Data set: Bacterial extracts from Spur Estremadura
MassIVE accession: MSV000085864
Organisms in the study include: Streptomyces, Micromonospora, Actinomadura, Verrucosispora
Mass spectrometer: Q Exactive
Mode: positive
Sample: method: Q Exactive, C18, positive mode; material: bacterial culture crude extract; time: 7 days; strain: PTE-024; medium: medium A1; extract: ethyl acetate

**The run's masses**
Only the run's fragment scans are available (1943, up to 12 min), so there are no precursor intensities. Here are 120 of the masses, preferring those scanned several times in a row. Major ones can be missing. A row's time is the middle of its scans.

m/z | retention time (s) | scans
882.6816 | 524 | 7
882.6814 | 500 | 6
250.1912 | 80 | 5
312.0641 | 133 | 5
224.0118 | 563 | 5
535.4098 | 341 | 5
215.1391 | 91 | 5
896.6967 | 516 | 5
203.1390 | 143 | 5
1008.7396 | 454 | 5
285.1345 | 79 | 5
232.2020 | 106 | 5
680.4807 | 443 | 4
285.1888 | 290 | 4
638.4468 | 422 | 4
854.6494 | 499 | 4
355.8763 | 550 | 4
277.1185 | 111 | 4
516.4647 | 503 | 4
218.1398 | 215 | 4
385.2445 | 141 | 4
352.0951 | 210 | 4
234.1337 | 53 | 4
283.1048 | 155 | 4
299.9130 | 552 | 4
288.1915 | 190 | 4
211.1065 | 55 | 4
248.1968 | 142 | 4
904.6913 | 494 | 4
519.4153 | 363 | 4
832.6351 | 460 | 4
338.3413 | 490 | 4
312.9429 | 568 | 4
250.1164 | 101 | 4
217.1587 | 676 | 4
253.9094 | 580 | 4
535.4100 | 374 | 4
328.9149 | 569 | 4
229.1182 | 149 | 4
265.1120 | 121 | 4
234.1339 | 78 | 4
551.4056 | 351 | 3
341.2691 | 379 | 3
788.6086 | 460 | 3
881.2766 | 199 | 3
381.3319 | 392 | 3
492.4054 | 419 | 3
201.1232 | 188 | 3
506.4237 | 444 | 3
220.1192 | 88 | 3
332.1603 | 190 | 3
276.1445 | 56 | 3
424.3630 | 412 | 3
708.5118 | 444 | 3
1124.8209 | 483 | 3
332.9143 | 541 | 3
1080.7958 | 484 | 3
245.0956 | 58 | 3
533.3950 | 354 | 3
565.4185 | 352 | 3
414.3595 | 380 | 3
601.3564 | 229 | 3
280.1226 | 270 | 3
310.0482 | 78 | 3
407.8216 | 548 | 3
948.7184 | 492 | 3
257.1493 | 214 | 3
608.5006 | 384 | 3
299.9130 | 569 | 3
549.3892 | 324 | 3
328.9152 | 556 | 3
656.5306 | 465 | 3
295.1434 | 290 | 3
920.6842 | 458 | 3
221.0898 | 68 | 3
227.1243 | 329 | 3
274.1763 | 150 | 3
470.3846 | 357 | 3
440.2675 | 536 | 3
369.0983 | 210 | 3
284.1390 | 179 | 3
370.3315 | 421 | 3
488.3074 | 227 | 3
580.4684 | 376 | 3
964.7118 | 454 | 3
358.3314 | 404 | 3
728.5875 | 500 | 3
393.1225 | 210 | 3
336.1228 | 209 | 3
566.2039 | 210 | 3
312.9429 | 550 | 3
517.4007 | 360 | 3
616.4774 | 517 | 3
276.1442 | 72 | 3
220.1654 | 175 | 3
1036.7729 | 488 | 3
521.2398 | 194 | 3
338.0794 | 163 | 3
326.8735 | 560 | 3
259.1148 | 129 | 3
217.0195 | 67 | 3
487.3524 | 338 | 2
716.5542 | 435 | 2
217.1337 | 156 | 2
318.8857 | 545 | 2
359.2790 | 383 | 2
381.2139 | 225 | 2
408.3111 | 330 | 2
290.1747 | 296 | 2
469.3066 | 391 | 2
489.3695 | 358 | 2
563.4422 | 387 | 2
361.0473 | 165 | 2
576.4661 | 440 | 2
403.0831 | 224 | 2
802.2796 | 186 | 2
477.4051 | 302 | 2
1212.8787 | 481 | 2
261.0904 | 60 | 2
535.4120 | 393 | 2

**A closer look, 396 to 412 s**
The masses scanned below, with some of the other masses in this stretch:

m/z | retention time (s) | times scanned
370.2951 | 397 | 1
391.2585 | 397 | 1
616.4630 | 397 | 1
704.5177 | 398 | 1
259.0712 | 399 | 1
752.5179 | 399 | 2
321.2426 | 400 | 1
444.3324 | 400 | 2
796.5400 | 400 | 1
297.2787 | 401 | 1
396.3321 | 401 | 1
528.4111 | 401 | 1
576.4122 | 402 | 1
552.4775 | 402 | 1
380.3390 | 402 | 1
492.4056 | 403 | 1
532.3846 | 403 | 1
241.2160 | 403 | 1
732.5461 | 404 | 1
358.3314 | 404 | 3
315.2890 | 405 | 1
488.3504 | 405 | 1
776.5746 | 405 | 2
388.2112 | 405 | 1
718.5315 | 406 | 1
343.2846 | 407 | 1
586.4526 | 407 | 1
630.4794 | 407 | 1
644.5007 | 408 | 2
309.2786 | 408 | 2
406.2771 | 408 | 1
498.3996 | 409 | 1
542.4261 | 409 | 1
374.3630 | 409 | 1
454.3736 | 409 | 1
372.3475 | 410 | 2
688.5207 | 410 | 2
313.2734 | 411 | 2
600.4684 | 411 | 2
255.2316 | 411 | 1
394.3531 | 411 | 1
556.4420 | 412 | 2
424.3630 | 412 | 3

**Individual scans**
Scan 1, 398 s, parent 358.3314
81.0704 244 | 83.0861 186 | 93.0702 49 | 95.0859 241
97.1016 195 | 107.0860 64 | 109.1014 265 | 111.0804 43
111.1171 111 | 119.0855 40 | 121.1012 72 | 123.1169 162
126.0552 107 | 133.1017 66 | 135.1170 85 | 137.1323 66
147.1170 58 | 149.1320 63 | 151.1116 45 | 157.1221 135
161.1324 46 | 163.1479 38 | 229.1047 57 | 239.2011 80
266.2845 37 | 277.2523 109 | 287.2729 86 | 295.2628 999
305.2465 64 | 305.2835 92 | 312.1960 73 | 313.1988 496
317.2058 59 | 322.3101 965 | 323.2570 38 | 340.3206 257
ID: Ion formula C21H44NO3+; adduct and structure open.
Fragment ions: 81.0704 = C6H9+; 83.0861 = C6H11+; 93.0702 = C7H9+; 95.0859 = C7H11+; 97.1016 = C7H13+; 107.0860 = C8H11+; 109.1014 = C8H13+; 111.0804 = C7H11O+; 111.1171 = C8H15+; 119.0855 = C9H11+; 121.1012 = C9H13+; 123.1169 = C9H15+; 133.1017 = C10H13+; 135.1170 = C10H15+; 137.1323 = C10H17+; 147.1170 = C11H15+; 149.1320 = C11H17+; 151.1116 = C10H15O+; 157.1221 = C9H17O2+; 161.1324 = C12H17+; 277.2523 = C19H33O+; 287.2729 = C21H35+; 295.2628 = C19H35O2+; 305.2835 = C21H37O+ (2 H2O + NH3 lost); 322.3101 = C21H40NO+ (2 H2O lost); 340.3206 = C21H42NO2+ (H2O lost)

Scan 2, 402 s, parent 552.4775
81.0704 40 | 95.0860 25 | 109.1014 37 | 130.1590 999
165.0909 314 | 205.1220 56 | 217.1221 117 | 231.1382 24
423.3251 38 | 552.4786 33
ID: Ion formula probably C37H62NO2+.
Fragment ions: 130.1590 = C8H20N+; 165.0909 = C10H13O2+; 205.1220 = C13H17O2+; 217.1221 = C14H17O2+; 552.4786 = precursor

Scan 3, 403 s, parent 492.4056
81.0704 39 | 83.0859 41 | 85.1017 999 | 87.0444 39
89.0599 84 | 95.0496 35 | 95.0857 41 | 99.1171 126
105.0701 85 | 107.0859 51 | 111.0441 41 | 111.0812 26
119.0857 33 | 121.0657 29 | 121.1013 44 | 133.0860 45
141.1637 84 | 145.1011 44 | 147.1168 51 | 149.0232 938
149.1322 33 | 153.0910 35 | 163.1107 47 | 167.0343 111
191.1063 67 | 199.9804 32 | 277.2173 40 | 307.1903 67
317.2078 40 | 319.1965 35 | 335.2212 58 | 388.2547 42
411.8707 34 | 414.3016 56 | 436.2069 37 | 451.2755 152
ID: Ion C30H54NO4+, likely [M+NH4]+ of C30H50O4; structure open. Likely class: Benzene and substituted derivatives.
Ranked candidates for C30H50O4 [M+NH4]+: 4% Diundecyl phthalate, CCCCCCCCCCCOC(=O)c1ccccc1C(=O)OCCCCCCCCCCC; 3% bis(9-methyldecyl) benzene-1,4-dicarboxylate, CC(C)CCCCCCCCOC(=O)c1ccc(C(=O)OCCCCCCCCC(C)C)cc1; 3% CCCCCCCCCCCCOC(=O)c1ccc(C(=O)OCCCCCCCCCC)cc1 (in silico); 90% something else
Fragment ions: 83.0859 = C6H11+; 85.1017 = C6H13+; 95.0857 = C7H11+; 99.1171 = C7H15+; 105.0701 = C8H9+; 107.0859 = C8H11+; 111.0441 = C6H7O2+; 121.1013 = C9H13+; 141.1637 = C10H21+; 145.1011 = C11H13+; 147.1168 = C11H15+; 149.0232 = C8H5O3+; 167.0343 = C8H7O4+; 191.1063 = C12H15O2+; 277.2173 = C18H29O2+; 307.1903 = C18H27O4+ (C12H27N lost); 335.2212 = C20H31O4+ (C10H23N lost)

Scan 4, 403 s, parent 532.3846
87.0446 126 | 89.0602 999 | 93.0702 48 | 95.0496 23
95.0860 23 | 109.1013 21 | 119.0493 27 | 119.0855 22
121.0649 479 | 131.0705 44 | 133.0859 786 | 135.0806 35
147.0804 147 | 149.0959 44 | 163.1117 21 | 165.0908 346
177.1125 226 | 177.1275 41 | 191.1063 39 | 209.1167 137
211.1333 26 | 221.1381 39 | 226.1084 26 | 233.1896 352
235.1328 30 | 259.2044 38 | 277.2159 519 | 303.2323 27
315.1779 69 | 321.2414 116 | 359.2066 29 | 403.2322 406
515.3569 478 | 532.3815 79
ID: Likely CC(C)(C)CC(C)(C)c1ccc(OCCOCCOCCOCCOCCOCCOCCO)cc1 (C28H50O8, [M+NH4]+). Likely class: Benzene and substituted derivatives.
Ranked candidates for C28H50O8 [M+NH4]+: 74% CC(C)(C)CC(C)(C)c1ccc(OCCOCCOCCOCCOCCOCCOCCO)cc1; 26% something else
Fragment ions: 87.0446 = C4H7O2+; 93.0702 = C7H9+; 121.0649 = C8H9O+; 131.0705 = C6H11O3+; 147.0804 = C10H11O+; 149.0959 = C10H13O+; 165.0908 = C10H13O2+; 177.1275 = C12H17O+; 209.1167 = C12H17O3+; 233.1896 = C16H25O+ from *CCOc1ccc(C(C)(C)CC(C)(C)C)cc1; 277.2159 = C18H29O2+ from *CCOCCOc1ccc(C(C)(C)CC(C)(C)C)cc1; 403.2322 = C20H35O8+ from *c1ccc(OCCOCCOCCOCCOCCOCCOCCO)cc1; 515.3569 = C28H51O8+ (NH3 lost); 532.3815 = precursor

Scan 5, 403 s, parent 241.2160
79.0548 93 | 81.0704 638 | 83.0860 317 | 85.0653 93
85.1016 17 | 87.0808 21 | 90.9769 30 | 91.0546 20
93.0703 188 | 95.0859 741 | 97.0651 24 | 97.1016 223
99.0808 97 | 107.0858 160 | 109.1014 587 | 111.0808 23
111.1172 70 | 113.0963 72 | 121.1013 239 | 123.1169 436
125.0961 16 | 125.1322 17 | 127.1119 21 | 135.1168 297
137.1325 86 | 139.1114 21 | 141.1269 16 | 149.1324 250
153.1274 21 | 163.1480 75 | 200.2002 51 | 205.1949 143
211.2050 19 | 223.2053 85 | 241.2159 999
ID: Ion formula C15H29O2+; adduct and structure open.
Fragment ions: 79.0548 = C6H7+; 81.0704 = C6H9+ (C9H20O2 lost); 83.0860 = C6H11+ (C9H18O2 lost); 85.0653 = C5H9O+ (C10H20O lost); 93.0703 = C7H9+; 95.0859 = C7H11+ (C8H18O2 lost); 97.1016 = C7H13+ (C8H16O2 lost); 99.0808 = C6H11O+ (C9H18O lost); 107.0858 = C8H11+; 109.1014 = C8H13+ (C7H16O2 lost); 111.1172 = C8H15+ (C7H14O2 lost); 113.0963 = C7H13O+ (C8H16O lost); 121.1013 = C9H13+; 123.1169 = C9H15+ (C6H14O2 lost); 137.1325 = C10H17+ (C5H12O2 lost); 163.1480 = C12H19+; 205.1949 = C15H25+ (2 H2O lost); 223.2053 = C15H27O+ (H2O lost); 241.2159 = precursor

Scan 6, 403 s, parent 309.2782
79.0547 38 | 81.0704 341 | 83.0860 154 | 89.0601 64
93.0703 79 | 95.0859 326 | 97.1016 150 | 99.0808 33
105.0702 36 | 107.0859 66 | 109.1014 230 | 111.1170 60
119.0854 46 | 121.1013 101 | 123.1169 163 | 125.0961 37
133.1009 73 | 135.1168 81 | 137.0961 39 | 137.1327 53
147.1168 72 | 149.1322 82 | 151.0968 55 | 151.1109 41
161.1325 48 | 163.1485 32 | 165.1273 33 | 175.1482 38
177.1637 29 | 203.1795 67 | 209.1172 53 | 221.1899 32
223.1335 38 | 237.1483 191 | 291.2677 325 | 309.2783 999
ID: Ion formula C20H37O2+; adduct and structure open.
Fragment ions: 79.0547 = C6H7+; 81.0704 = C6H9+; 83.0860 = C6H11+; 93.0703 = C7H9+; 95.0859 = C7H11+; 97.1016 = C7H13+; 99.0808 = C6H11O+; 105.0702 = C8H9+; 107.0859 = C8H11+; 109.1014 = C8H13+; 111.1170 = C8H15+ (C12H22O2 lost); 119.0854 = C9H11+; 121.1013 = C9H13+ (C11H24O2 lost); 123.1169 = C9H15+ (C11H22O2 lost); 125.0961 = C8H13O+ (C12H24O lost); 133.1009 = C10H13+; 135.1168 = C10H15+ (C10H22O2 lost); 137.0961 = C9H13O+ (C11H24O lost); 137.1327 = C10H17+ (C10H20O2 lost); 147.1168 = C11H15+; 149.1322 = C11H17+ (C9H20O2 lost); 151.1109 = C10H15O+ (C10H22O lost); 161.1325 = C12H17+; 163.1485 = C12H19+ (C8H18O2 lost); 165.1273 = C11H17O+ (C9H20O lost); 177.1637 = C13H21+ (C7H16O2 lost); 221.1899 = C15H25O+ (C5H12O lost); 291.2677 = C20H35O+ (H2O lost); 309.2783 = precursor

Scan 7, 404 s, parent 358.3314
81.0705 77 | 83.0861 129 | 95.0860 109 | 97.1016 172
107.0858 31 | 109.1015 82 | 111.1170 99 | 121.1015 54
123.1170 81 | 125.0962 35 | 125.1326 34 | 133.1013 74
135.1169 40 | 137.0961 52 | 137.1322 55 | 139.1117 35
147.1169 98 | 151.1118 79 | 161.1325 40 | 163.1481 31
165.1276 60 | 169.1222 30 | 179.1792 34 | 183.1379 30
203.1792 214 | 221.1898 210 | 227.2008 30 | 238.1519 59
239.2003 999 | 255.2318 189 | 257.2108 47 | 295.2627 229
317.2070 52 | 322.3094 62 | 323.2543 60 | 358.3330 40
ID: Ion formula probably C21H44NO3+. Some main peaks are unassigned, so the spectrum may be mixed.

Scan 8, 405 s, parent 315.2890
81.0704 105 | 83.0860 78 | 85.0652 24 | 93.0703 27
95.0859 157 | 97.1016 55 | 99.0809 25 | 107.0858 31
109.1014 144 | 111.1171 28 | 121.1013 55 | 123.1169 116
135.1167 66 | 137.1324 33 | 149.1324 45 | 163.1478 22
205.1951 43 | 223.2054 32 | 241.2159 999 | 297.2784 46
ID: Ion C19H39O3+, likely [M+H]+ of C19H38O3; structure open.
Fragment ions: 81.0704 = C6H9+; 83.0860 = C6H11+; 95.0859 = C7H11+; 97.1016 = C7H13+; 109.1014 = C8H13+; 121.1013 = C9H13+; 123.1169 = C9H15+; 135.1167 = C10H15+; 149.1324 = C11H17+; 241.2159 = C15H29O2+ (C4H10O lost); 297.2784 = C19H37O2+ (H2O lost)

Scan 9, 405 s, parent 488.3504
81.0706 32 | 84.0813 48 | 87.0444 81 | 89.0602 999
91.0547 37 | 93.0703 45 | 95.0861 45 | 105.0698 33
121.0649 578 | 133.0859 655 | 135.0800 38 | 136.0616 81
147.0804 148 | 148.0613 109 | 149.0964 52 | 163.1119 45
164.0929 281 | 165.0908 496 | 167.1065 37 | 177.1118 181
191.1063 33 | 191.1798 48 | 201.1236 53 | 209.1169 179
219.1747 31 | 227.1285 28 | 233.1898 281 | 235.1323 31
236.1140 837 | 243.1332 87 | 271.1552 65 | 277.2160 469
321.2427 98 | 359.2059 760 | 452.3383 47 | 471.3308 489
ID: By mass alone: 149.0964 C10H13O+, 121.0649 C8H9O+, 89.0602 C4H9O2+, 87.0444 C4H7O2+. Commonly read as 89.0602 (polyethylene glycol unit), though other structures fit. No formula scored well. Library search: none.

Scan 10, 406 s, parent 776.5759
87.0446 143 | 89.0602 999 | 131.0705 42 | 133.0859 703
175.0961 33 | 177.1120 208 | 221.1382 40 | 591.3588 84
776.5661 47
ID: Ion formula probably C38H82NO14+. Likely class: Organooxygen compounds.
Ranked candidates for C38H78O14 [M+NH4]+: 42% CCCCCCCCCCCCOCCOCCOCCOCCOCCOCCOCCOCCOCCOCCOCCOCCOCCO; 58% something else
Fragment ions: 87.0446 = C4H7O2+; 89.0602 = C4H9O2+; 131.0705 = C6H11O3+; 133.0859 = C6H13O3+; 177.1120 = C8H17O4+; 591.3588 = C26H55O14+ (C12H27N lost); 776.5661 = precursor

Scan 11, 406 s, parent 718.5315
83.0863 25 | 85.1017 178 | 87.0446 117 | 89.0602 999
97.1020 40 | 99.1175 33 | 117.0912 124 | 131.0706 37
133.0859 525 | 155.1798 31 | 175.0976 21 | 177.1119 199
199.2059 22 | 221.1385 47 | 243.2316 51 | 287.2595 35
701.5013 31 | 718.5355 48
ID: Ion C35H76NO13+, likely [M+NH4]+ of C35H72O13; structure open. Likely class: Organooxygen compounds.
Ranked candidates for C35H72O13 [M+NH4]+: 48% CCCCCCCCCCCOCCOCCOCCOCCOCCOCCOCCOCCOCCOCCOCCOCCO; 52% something else
Fragment ions: 85.1017 = C6H13+; 87.0446 = C4H7O2+; 89.0602 = C4H9O2+; 117.0912 = C6H13O2+; 133.0859 = C6H13O3+; 177.1119 = C8H17O4+; 221.1385 = C10H21O5+; 243.2316 = C15H31O2+; 718.5355 = precursor

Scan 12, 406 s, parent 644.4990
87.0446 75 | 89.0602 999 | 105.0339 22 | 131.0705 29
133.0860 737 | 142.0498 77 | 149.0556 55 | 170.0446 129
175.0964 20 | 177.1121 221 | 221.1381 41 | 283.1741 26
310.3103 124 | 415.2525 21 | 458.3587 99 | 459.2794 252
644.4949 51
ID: Ion C32H70NO11+, likely [M+NH4]+ of C32H66O11; structure open. Likely class: Organooxygen compounds.
Ranked candidates for C32H66O11 [M+NH4]+: 37% CCCCCCCCCCCCOCCOCCOCCOCCOCCOCCOCCOCCOCCOCCO; 6% CC(C)CC(C)CC(CC(C)C)OCCOCCOCCOCCOCCOCCOCCOCCOCCOCCO; 4% CCCCCCCCCCC(C)OCCOCCOCCOCCOCCOCCOCCOCCOCCOCCO (in silico); 53% something else
Fragment ions: 87.0446 = C4H7O2+; 89.0602 = C4H9O2+; 133.0860 = C6H13O3+; 170.0446 = C7H8NO4+; 177.1121 = C8H17O4+; 221.1381 = C10H21O5+; 310.3103 = C20H40NO+; 459.2794 = C20H43O11+ (C12H27N lost); 644.4949 = precursor

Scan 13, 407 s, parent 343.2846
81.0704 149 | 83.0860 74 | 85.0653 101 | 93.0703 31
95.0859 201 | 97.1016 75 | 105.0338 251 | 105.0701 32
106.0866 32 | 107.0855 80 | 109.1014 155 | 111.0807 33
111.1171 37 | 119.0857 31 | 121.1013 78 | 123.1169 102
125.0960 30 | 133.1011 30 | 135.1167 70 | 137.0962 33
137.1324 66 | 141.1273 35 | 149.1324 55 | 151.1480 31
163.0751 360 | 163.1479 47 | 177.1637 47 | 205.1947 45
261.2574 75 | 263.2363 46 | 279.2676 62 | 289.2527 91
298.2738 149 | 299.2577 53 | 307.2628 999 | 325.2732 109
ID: Ion C20H39O4+, likely [M+H]+ of C20H38O4; structure open.
Fragment ions: 81.0704 = C6H9+; 83.0860 = C6H11+; 85.0653 = C5H9O+; 95.0859 = C7H11+; 97.1016 = C7H13+; 105.0338 = C7H5O+; 107.0855 = C8H11+; 109.1014 = C8H13+; 121.1013 = C9H13+; 123.1169 = C9H15+; 135.1167 = C10H15+; 137.1324 = C10H17+; 149.1324 = C11H17+; 163.1479 = C12H19+; 177.1637 = C13H21+; 261.2574 = C19H33+; 263.2363 = C18H31O+; 279.2676 = C19H35O+ (CH2O2 + H2O lost); 289.2527 = C20H33O+ (3 H2O lost); 299.2577 = C18H35O3+ (C2H4O lost); 307.2628 = C20H35O2+ (2 H2O lost); 325.2732 = C20H37O3+ (H2O lost)

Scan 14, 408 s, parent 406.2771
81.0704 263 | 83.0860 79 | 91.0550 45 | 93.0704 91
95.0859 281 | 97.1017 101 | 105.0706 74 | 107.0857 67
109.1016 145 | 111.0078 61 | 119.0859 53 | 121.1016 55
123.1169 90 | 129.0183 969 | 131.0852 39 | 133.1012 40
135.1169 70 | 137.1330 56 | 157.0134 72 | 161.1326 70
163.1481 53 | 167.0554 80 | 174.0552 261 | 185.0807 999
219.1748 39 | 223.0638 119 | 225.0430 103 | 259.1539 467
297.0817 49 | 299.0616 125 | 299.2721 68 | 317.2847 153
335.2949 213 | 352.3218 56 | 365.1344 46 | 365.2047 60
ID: Ion formula C20H40NO7+; adduct and structure open. Likely class: Carboxylic acids and derivatives.
Fragment ions: 81.0704 = C6H9+; 83.0860 = C6H11+; 91.0550 = C7H7+; 93.0704 = C7H9+; 95.0859 = C7H11+; 97.1017 = C7H13+; 105.0706 = C8H9+; 107.0857 = C8H11+; 109.1016 = C8H13+; 111.0078 = C5H3O3+; 119.0859 = C9H11+; 121.1016 = C9H13+; 123.1169 = C9H15+; 129.0183 = C5H5O4+; 135.1169 = C10H15+; 137.1330 = C10H17+; 157.0134 = C6H5O5+; 161.1326 = C12H17+; 163.1481 = C12H19+; 167.0554 = C5H11O6+; 174.0552 = C10H8NO2+; 185.0807 = C9H13O4+; 259.1539 = C13H23O5+ (C7H17NO2 lost)

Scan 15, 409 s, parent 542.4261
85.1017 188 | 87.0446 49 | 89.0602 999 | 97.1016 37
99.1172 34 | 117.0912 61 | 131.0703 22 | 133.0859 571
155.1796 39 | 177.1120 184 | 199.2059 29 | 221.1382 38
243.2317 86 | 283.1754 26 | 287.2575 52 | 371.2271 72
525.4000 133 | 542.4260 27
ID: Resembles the [M+NH4]+ spectrum of Polidocanol (CCCCCCCCCCCCOCCOCCOCCOCCOCCOCCOCCOCCOCCO, m/z 600.4681); the precursor differs by -C3H6O. That gives C27H56O9 ([M+NH4]+). The link is tentative.
Fragment ions: 85.1017 = C6H13+; 87.0446 = C4H7O2+; 89.0602 = C4H9O2+; 97.1016 = C7H13+; 99.1172 = C7H15+; 117.0912 = C6H13O2+; 131.0703 = C6H11O3+; 133.0859 = C6H13O3+; 155.1796 = C11H23+; 177.1120 = C8H17O4+; 199.2059 = C13H27O+; 221.1382 = C10H21O5+; 243.2317 = C15H31O2+; 283.1754 = C12H27O7+; 371.2271 = C16H35O9+ (C11H25N lost); 525.4000 = C27H57O9+ (NH3 lost); 542.4260 = precursor

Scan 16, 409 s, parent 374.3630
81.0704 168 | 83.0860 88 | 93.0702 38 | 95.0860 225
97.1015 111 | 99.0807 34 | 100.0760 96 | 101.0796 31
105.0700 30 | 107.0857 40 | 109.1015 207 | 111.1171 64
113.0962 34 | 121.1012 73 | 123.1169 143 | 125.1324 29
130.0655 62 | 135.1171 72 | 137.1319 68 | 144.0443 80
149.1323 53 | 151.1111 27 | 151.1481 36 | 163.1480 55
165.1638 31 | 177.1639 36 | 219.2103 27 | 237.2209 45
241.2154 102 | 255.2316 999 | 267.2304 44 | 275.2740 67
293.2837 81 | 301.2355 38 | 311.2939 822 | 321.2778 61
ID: Ion formula probably C22H48NO3+. This scan alone may not settle the call.
Fragment ions: 81.0704 = C6H9+; 83.0860 = C6H11+; 95.0860 = C7H11+; 97.1015 = C7H13+; 109.1015 = C8H13+; 111.1171 = C8H15+; 121.1012 = C9H13+; 123.1169 = C9H15+; 135.1171 = C10H15+; 137.1319 = C10H17+; 149.1323 = C11H17+; 163.1480 = C12H19+; 275.2740 = C20H35+; 293.2837 = C20H37O+; 311.2939 = C20H39O2+

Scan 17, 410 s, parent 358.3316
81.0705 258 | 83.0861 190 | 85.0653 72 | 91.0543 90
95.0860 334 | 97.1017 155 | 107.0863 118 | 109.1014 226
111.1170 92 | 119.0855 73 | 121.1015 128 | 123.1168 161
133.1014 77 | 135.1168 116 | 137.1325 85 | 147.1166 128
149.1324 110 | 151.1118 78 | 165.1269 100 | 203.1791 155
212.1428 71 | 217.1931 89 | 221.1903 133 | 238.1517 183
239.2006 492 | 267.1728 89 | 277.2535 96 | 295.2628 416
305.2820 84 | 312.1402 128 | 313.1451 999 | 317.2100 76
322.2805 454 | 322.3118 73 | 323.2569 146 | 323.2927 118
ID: Ion formula probably C21H44NO3+.

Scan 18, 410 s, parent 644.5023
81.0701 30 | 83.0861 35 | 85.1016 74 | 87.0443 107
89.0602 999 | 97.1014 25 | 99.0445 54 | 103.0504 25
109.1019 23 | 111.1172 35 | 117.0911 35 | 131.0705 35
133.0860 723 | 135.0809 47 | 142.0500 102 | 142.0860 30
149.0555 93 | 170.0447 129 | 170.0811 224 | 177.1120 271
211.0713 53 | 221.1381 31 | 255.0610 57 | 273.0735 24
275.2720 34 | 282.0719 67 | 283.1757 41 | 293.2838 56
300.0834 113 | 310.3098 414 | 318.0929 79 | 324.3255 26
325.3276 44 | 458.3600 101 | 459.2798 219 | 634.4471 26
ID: By mass alone: 142.0500 C6H8NO3+, 99.0445 C5H7O2+, 89.0602 C4H9O2+, 87.0443 C4H7O2+, 85.1016 C6H13+. Commonly read as 89.0602 (polyethylene glycol unit), though other structures fit. No formula scored well. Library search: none.

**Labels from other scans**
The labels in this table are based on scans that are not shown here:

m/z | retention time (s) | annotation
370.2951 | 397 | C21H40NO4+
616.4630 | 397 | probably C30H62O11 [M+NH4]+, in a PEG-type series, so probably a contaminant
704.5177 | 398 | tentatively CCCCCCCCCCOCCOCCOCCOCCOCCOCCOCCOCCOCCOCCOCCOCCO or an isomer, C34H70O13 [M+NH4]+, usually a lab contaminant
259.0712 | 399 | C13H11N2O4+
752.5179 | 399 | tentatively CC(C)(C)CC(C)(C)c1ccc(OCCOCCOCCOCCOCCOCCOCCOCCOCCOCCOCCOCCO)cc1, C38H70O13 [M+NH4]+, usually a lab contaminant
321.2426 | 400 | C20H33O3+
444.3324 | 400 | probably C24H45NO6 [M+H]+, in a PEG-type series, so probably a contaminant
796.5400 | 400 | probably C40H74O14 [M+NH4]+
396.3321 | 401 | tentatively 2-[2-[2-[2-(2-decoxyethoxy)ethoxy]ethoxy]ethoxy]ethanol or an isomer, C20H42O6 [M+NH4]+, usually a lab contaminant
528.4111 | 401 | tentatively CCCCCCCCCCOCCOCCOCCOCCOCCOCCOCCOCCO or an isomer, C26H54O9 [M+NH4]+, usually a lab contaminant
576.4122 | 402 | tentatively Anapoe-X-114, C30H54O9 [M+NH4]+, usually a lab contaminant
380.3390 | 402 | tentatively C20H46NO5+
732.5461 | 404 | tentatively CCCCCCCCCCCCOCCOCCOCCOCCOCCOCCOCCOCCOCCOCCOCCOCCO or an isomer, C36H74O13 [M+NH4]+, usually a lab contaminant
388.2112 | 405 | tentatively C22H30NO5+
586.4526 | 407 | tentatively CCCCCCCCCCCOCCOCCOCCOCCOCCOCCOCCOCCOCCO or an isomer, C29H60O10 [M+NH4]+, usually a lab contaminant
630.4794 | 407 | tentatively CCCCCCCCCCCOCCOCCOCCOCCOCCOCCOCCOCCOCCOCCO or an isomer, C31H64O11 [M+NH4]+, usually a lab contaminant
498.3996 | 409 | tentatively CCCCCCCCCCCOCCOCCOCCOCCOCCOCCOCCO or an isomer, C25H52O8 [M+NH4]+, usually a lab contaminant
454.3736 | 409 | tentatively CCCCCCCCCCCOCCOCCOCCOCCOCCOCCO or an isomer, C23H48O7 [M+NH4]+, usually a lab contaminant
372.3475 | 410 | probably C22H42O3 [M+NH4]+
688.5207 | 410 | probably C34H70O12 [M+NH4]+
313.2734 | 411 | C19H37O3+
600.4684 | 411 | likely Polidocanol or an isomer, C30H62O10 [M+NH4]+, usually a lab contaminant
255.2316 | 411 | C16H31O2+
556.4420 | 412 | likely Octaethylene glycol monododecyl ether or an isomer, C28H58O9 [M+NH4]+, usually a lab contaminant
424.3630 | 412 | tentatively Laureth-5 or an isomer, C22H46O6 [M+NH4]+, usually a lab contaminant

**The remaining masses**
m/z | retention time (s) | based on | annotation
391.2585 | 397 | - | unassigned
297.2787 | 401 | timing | probably [M+H-H2O]+ of the molecule that gives 315.2890 (C19H38O3)
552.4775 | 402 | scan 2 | tentatively C37H62NO2+
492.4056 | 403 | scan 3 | probably C30H50O4 [M+NH4]+
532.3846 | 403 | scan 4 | likely CC(C)(C)CC(C)(C)c1ccc(OCCOCCOCCOCCOCCOCCOCCO)cc1, C28H50O8 [M+NH4]+, usually a lab contaminant
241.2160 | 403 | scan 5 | C15H29O2+
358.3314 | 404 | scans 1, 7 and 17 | C21H44NO3+
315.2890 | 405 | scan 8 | probably C19H38O3 [M+H]+
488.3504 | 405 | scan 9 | unassigned
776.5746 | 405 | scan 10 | tentatively C38H82NO14+
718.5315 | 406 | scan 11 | probably C35H72O13 [M+NH4]+, in a PEG-type series, so probably a contaminant
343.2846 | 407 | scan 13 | probably C20H38O4 [M+H]+
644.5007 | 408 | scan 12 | probably C32H66O11 [M+NH4]+
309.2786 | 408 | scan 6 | C20H37O2+
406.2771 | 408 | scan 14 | C20H40NO7+
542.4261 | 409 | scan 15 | probably C27H56O9 [M+NH4]+, in a PEG-type series, so probably a contaminant
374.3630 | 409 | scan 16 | tentatively C22H48NO3+
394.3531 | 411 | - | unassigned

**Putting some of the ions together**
- At 405 s, 2 masses probably come from one molecule, C19H38O3: 315.2890 [M+H]+ and 297.2787 [M+H-H2O]+.